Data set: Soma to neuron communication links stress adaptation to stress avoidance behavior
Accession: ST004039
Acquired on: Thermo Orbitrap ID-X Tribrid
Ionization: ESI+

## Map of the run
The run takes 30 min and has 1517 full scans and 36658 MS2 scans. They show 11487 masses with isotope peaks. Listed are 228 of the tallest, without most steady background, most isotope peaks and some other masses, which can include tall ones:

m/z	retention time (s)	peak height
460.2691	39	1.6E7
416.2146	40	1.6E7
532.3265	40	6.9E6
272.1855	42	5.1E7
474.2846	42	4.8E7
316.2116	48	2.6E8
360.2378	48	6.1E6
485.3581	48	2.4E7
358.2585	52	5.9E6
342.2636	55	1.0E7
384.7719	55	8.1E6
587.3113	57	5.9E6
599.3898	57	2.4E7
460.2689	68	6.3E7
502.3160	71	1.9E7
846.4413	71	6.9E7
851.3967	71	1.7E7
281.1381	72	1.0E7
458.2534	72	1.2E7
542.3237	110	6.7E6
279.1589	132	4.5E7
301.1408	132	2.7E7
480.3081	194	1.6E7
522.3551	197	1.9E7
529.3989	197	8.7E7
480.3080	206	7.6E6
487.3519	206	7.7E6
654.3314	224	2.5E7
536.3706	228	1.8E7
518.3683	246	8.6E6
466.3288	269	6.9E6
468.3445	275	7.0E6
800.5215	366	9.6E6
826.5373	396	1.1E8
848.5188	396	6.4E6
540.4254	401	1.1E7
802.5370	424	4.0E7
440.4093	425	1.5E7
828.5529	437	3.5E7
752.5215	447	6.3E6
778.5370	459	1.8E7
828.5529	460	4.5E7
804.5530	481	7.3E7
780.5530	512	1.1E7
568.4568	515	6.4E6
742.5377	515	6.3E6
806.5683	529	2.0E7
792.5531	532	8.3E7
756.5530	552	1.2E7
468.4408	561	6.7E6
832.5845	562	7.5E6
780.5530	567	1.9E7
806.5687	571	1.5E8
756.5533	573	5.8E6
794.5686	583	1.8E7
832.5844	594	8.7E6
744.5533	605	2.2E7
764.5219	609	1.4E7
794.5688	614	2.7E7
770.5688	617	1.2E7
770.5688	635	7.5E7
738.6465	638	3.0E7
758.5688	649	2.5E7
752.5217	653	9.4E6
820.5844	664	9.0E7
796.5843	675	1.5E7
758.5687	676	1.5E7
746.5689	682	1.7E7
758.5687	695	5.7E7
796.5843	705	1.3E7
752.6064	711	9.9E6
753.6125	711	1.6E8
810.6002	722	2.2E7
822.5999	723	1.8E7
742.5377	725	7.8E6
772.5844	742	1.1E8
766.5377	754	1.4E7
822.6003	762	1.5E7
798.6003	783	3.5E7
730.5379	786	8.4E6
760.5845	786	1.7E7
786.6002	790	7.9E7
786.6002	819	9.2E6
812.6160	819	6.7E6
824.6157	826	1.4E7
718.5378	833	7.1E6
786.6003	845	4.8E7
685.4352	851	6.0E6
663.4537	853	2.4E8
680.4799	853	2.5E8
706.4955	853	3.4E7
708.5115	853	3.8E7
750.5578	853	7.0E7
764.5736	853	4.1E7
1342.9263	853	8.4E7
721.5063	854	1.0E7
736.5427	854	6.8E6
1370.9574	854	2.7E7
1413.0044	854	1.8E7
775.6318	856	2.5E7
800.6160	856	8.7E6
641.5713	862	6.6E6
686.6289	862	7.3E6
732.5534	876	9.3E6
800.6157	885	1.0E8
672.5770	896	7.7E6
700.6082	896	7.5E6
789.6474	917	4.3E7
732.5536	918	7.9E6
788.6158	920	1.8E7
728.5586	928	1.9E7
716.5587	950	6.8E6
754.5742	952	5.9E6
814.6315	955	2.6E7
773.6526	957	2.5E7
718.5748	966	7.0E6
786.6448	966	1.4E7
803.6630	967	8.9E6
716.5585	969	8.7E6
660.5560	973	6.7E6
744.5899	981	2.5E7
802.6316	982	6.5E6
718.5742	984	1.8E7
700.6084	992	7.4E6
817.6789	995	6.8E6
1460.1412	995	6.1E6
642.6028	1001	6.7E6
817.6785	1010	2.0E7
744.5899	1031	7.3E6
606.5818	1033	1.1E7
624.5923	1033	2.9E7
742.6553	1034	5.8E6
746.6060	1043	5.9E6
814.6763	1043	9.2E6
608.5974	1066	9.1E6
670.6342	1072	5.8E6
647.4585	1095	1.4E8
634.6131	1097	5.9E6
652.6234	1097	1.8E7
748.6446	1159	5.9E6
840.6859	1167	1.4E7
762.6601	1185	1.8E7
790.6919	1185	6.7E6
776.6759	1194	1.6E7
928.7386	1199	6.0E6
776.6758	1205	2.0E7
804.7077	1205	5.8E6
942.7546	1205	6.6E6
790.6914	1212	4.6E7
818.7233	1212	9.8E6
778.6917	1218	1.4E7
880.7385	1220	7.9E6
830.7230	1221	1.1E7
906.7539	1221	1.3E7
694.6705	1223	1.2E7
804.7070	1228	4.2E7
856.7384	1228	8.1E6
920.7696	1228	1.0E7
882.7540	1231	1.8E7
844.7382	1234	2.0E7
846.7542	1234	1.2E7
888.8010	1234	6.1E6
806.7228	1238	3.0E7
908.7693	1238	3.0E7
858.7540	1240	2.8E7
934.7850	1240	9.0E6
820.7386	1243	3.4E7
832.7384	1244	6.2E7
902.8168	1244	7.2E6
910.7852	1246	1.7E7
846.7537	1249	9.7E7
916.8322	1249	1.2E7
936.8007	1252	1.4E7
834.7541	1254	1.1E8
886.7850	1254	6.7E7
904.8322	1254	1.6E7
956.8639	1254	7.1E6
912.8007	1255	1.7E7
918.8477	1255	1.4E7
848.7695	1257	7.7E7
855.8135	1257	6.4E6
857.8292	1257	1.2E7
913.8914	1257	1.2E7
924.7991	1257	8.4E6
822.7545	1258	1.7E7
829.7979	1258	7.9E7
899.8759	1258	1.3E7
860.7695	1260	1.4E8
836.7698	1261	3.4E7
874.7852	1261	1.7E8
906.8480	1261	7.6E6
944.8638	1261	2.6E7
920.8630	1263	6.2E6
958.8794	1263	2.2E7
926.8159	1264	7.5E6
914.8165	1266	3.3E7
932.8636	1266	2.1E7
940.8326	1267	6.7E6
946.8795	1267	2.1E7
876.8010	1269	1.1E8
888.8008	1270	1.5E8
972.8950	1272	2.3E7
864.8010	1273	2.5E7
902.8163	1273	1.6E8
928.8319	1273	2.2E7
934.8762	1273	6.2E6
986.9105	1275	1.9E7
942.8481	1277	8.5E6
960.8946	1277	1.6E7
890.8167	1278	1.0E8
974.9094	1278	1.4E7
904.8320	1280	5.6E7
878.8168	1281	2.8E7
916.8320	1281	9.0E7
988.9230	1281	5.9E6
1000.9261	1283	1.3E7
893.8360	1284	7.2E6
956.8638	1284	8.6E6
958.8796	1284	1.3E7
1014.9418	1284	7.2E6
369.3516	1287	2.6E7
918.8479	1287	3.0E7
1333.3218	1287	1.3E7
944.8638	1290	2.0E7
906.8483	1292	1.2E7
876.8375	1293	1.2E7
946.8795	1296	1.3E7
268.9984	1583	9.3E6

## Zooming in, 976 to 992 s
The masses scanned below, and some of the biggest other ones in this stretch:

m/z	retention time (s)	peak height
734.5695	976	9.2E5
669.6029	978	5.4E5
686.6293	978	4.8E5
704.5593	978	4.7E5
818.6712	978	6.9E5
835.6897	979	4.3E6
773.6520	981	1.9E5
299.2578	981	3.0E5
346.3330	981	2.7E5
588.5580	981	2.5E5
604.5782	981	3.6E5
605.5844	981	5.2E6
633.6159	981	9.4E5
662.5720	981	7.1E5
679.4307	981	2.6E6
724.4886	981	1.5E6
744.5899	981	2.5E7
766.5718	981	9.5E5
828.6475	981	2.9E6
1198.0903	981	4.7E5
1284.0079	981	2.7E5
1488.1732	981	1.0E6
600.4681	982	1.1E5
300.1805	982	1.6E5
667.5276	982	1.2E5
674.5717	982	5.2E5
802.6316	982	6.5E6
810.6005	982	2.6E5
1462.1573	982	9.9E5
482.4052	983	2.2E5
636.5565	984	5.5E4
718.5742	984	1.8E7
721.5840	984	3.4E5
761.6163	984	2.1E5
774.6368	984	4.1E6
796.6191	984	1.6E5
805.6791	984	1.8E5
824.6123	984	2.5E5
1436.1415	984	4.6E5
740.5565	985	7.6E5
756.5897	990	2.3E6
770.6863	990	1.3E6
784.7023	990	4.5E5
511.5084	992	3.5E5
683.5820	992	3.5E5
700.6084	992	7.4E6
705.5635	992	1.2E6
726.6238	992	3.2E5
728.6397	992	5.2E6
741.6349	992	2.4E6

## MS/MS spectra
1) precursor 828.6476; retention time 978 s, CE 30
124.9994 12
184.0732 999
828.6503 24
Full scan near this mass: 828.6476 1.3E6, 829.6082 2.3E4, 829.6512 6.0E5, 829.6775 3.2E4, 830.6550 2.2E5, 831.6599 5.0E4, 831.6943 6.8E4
Tentative composition C47H91NO8P+.
Assigned peaks: 184.0732: C5H15NO4P+; 828.6503: C47H91NO8P+ precursor

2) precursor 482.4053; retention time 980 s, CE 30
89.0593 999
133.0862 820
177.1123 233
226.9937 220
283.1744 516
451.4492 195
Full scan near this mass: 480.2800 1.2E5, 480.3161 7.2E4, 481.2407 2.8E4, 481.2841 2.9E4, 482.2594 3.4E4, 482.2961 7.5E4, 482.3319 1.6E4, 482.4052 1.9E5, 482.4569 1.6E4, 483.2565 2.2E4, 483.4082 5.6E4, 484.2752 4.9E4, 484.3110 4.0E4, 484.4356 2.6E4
Likely formula C25H52O7 ([M+NH4]+, ion C25H56NO7+). Class: Organooxygen compounds.
Possible structures for C25H52O7 [M+NH4]+ (probability): CCCCCCCCCCCCCOCCOCCOCCOCCOCCOCCO, p=0.28; CCCCCCCCCCCC(C)OCCOCCOCCOCCOCCOCCO (in silico), p=0.06; something else, p=0.66
Assigned peaks: 283.1744: C12H27O7+

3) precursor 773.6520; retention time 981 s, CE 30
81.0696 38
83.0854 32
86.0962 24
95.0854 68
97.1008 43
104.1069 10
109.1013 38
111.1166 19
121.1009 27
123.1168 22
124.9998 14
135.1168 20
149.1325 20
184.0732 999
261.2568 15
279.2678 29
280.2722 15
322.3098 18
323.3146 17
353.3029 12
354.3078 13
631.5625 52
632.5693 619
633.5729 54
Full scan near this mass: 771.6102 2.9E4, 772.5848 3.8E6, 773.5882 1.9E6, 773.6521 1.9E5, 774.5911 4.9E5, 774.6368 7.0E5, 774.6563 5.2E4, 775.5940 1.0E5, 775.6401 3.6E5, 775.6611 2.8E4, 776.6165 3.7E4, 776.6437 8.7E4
[M+H]+ of SM 39:1;O2, C44H89N2O6P.
Assigned peaks: 95.0854: C7H11+; 97.1008: C7H13+; 184.0732: C5H15NO4P+

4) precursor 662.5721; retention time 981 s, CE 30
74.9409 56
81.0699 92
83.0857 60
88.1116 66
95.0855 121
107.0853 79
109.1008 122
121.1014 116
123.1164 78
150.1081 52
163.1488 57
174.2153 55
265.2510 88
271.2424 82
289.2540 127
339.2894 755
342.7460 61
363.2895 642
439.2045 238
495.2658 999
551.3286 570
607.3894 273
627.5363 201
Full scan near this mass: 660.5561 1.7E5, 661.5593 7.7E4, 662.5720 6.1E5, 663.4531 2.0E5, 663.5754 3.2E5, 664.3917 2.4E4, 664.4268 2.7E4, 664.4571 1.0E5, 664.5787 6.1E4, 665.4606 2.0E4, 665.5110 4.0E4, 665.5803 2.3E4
[M+NH4]+ of DG 18:1_20:3, C41H72O5 (rule-based lipid annotation).
Assigned peaks: 81.0699: C6H9+; 83.0857: C6H11+; 88.1116: C5H14N+; 95.0855: C7H11+; 107.0853: C8H11+; 109.1008: C8H13+; 121.1014: C9H13+; 123.1164: C9H15+; 163.1488: C12H19+; 271.2424: C20H31+; 339.2894: C21H39O3+; 363.2895: C23H39O3+

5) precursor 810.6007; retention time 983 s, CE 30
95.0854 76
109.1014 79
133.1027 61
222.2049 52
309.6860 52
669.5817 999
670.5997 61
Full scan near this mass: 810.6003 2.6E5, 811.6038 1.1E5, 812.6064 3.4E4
PE 41:4, C46H84NO8P, [M+H]+; phosphatidylethanolamine by its class-specific fragments.
Assigned peaks: 95.0854: C7H11+; 109.1014: C8H13+; 669.5817: C44H77O4+

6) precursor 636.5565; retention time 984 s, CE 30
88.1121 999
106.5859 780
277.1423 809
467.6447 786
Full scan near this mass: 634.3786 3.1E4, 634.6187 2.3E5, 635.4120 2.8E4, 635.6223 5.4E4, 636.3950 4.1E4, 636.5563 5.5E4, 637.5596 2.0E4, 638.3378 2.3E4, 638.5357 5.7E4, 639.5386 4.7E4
The ion is C39H74NO5+. Class: Glycerolipids. This scan alone may not settle the call.
Assigned peaks: 277.1423: C16H21O4+

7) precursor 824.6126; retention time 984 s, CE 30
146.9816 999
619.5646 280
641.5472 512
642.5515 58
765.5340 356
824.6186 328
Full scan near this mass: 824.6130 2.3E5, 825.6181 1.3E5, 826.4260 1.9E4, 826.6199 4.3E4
Likely the lipid PC 37:1 (C45H88NO8P, [M+Na]+). This scan alone may not settle the call.
Assigned peaks: 146.9816: C2H5NaO4P+; 619.5646: C40H75O4+; 641.5472: C40H74NaO4+; 824.6186: C45H88NNaO8P+ precursor

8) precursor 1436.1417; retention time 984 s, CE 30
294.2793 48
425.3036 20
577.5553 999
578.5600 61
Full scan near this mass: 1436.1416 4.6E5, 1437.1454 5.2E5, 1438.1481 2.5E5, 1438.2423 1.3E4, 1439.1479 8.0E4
Tentative composition C80H161N2O14P2+. This ion alone may not settle the call. Some main peaks are unassigned, so the spectrum may be mixed.

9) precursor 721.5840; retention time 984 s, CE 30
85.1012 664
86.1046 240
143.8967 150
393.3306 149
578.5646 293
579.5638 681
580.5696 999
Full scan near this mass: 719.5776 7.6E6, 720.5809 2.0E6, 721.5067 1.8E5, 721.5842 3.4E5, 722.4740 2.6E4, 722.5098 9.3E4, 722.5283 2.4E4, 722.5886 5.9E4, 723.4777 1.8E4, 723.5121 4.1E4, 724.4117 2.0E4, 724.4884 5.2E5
Tentatively the lipid PE O-34:1 (C39H78NO7P, [M+NH4]+). This ion alone may not settle the call.
Assigned peaks: 85.1012: C6H13+

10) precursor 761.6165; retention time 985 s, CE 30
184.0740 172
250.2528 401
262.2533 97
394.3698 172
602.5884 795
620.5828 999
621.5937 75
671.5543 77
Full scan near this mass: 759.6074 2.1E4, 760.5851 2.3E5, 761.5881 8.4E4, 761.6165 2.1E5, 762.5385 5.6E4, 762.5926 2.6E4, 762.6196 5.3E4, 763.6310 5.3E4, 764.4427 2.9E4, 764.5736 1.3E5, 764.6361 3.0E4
Tentatively the lipid PE-Cer 40:1;O3 (C42H85N2O7P, [M+H]+).
Assigned peaks: 184.0740: C5H15NO4P+; 250.2528: C17H32N+; 262.2533: C18H32N+; 621.5937: C39H77N2O3+

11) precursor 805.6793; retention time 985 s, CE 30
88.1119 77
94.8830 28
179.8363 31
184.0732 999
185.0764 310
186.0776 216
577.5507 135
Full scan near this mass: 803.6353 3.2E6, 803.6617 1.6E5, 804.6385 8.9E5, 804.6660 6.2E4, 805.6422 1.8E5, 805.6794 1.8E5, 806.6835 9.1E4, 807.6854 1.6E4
Tentative composition C45H94N2O7P+.
Assigned peaks: 88.1119: C5H14N+; 184.0732: C5H15NO4P+

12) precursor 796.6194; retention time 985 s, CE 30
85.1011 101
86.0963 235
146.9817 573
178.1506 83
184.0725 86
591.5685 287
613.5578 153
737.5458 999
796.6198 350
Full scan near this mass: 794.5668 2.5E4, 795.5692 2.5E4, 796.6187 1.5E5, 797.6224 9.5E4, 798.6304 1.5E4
Tentative composition C44H88NNaO7P+.
Assigned peaks: 85.1011: C6H13+; 86.0963: C5H12N+; 146.9817: C2H5NaO4P+; 737.5458: C41H79NaO7P+ (C3H9N lost); 796.6198: C44H88NNaO7P+ precursor

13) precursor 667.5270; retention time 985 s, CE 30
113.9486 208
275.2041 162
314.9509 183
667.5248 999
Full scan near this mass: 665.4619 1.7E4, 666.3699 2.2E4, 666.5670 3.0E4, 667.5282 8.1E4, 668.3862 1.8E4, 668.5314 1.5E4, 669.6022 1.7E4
Appears at about the same time as scan 4, and the two masses fit one molecule, C41H72O5, as [M+NH4]+ there and [M+Na]+ here. The ion is then C41H72NaO5+.

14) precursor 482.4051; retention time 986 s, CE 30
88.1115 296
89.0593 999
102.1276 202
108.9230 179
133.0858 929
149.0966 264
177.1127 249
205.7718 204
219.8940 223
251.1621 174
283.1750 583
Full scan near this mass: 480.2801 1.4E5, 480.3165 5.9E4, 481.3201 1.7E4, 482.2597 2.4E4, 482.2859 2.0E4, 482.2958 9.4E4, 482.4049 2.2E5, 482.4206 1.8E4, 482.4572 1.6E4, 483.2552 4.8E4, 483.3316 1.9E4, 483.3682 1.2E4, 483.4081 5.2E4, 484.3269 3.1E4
The ion is C25H56NO7+. Class: Organooxygen compounds.
Assigned peaks: 149.0966: C10H13O+; 283.1750: C12H27O7+

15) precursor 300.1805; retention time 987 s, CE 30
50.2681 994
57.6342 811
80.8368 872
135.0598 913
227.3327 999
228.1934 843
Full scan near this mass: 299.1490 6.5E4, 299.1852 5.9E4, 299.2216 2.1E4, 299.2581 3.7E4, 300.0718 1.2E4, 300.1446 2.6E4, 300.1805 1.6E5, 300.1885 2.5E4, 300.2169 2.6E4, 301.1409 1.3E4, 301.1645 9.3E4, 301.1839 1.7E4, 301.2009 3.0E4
Tentative composition C15H26NO5+. This scan alone may not settle the call. Some main peaks are unassigned, so the spectrum may be mixed.

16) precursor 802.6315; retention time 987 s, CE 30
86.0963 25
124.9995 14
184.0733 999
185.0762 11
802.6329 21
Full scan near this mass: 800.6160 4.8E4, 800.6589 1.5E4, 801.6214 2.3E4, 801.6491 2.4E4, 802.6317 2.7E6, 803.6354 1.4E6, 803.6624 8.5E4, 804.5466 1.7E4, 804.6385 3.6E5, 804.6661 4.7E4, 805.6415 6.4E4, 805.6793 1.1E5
[M+H]+ of PC 37:1, C45H88NO8P.
Assigned peaks: 184.0733: C5H15NO4P+; 802.6329: C45H89NO8P+ precursor

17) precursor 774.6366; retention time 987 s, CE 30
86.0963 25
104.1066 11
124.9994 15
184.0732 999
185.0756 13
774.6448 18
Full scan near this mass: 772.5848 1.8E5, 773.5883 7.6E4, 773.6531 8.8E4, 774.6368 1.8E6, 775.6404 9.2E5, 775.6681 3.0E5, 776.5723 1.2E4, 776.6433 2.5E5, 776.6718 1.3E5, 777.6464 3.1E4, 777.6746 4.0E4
[M+H]+ of PC O-36:1, C44H88NO7P (rule-based lipid annotation).
Assigned peaks: 184.0732: C5H15NO4P+; 774.6448: C44H89NO7P+ precursor

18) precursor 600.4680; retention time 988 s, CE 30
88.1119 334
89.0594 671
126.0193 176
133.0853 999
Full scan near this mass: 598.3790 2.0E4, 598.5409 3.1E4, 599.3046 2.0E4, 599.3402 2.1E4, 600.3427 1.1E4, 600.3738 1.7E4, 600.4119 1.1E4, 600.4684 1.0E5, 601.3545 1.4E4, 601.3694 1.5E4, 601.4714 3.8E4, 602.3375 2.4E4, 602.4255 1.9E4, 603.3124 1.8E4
The ion is C30H66NO10+.
Assigned peaks: 89.0594: C4H9O2+; 133.0853: C6H13O3+

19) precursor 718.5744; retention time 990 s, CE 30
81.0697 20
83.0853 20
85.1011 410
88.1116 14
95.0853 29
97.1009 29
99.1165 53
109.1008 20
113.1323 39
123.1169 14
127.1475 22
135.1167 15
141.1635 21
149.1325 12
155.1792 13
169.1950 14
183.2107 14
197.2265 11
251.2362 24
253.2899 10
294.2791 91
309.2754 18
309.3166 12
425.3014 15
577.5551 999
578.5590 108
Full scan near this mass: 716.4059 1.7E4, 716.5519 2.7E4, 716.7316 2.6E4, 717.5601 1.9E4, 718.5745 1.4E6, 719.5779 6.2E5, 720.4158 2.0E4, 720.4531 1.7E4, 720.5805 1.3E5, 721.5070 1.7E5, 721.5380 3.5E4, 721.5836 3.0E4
The ion is C40H81NO7P+.
Assigned peaks: 85.1011: C6H13+; 99.1165: C7H15+; 294.2791: C19H36NO+; 577.5551: C38H73O3+

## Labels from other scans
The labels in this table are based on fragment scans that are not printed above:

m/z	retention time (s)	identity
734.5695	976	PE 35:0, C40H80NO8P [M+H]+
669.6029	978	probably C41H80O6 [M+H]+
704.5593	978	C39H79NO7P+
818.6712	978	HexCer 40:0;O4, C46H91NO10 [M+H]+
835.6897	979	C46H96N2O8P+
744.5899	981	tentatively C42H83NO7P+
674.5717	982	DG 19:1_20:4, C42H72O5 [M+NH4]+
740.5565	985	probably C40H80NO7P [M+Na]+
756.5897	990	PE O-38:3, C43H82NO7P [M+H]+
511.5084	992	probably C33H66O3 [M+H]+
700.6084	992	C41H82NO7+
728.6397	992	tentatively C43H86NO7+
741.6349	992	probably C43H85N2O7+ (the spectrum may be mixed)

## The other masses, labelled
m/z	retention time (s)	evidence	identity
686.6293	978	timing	probably [M+NH4]+ of the molecule that gives 669.6029 (C41H80O6)
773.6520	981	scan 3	SM 39:1;O2, C44H89N2O6P [M+H]+
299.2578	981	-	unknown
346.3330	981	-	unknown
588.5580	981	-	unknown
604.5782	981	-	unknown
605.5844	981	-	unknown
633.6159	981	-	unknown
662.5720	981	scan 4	DG 18:1_20:3, C41H72O5 [M+NH4]+
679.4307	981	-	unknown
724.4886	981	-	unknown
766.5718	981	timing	probably [M+Na]+ of the molecule that gives 744.5899 (tentatively C42H82NO7P)
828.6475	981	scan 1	tentatively C47H91NO8P+
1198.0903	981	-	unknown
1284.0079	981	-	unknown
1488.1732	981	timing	probably [2M+H]+ of the molecule that gives 744.5899 (tentatively C42H82NO7P)
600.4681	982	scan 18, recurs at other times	C30H66NO10+ (perhaps background, or a peak's tail)
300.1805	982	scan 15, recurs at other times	tentatively C15H26NO5+ (the spectrum may be mixed) (perhaps background, or a peak's tail)
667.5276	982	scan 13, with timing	probably [M+Na]+ of the molecule that gives 662.5720 (DG 18:1_20:3)
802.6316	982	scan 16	PC 37:1, C45H88NO8P [M+H]+
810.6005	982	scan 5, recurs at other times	PE 41:4, C46H84NO8P [M+H]+ (perhaps background, or a peak's tail)
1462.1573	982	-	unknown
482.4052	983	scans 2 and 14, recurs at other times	probably C25H52O7 [M+NH4]+ (perhaps background, or a peak's tail)
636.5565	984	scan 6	probably C39H74NO5+
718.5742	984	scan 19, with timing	probably [M+H]+ of the molecule that gives 740.5565 (C40H80NO7P)
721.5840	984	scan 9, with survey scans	probably an isotope peak of 718.5742, and not the ion that its scan alone suggests
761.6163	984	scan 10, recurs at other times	tentatively PE-Cer 40:1;O3, C42H85N2O7P [M+H]+ (perhaps background, or a peak's tail)
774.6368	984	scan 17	PC O-36:1, C44H88NO7P [M+H]+
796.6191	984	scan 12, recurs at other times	tentatively C44H88NNaO7P+ (perhaps background, or a peak's tail)
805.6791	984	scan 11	tentatively C45H94N2O7P+
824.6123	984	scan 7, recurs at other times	likely PC 37:1, C45H88NO8P [M+Na]+ (perhaps background, or a peak's tail)
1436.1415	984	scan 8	tentatively C80H161N2O14P2+ (the spectrum may be mixed)
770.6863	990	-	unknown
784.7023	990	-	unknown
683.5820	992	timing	probably [M+H]+ of the molecule that gives 700.6084 (C41H78O7)
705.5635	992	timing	probably [M+Na]+ of the molecule that gives 700.6084 (C41H78O7)
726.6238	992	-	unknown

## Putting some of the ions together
- At 978 s, 2 masses probably come from one molecule, C41H80O6: 669.6029 [M+H]+ and 686.6293 [M+NH4]+.
- At 981 s, 2 masses probably come from one molecule, DG 18:1_20:3 (C41H72O5): 662.5720 [M+NH4]+ and 667.5276 [M+Na]+.
- At 981 s, 3 masses probably come from one molecule, C42H82NO7P: 744.5899 [M+H]+, 766.5718 [M+Na]+ and 1488.1732 [2M+H]+.
- At 985 s, 2 masses probably come from one molecule, C40H80NO7P: 740.5565 [M+Na]+ and 718.5742 [M+H]+.
- At 992 s, 3 masses probably come from one molecule, C41H78O7: 700.6084 [M+NH4]+, 683.5820 [M+H]+ and 705.5635 [M+Na]+.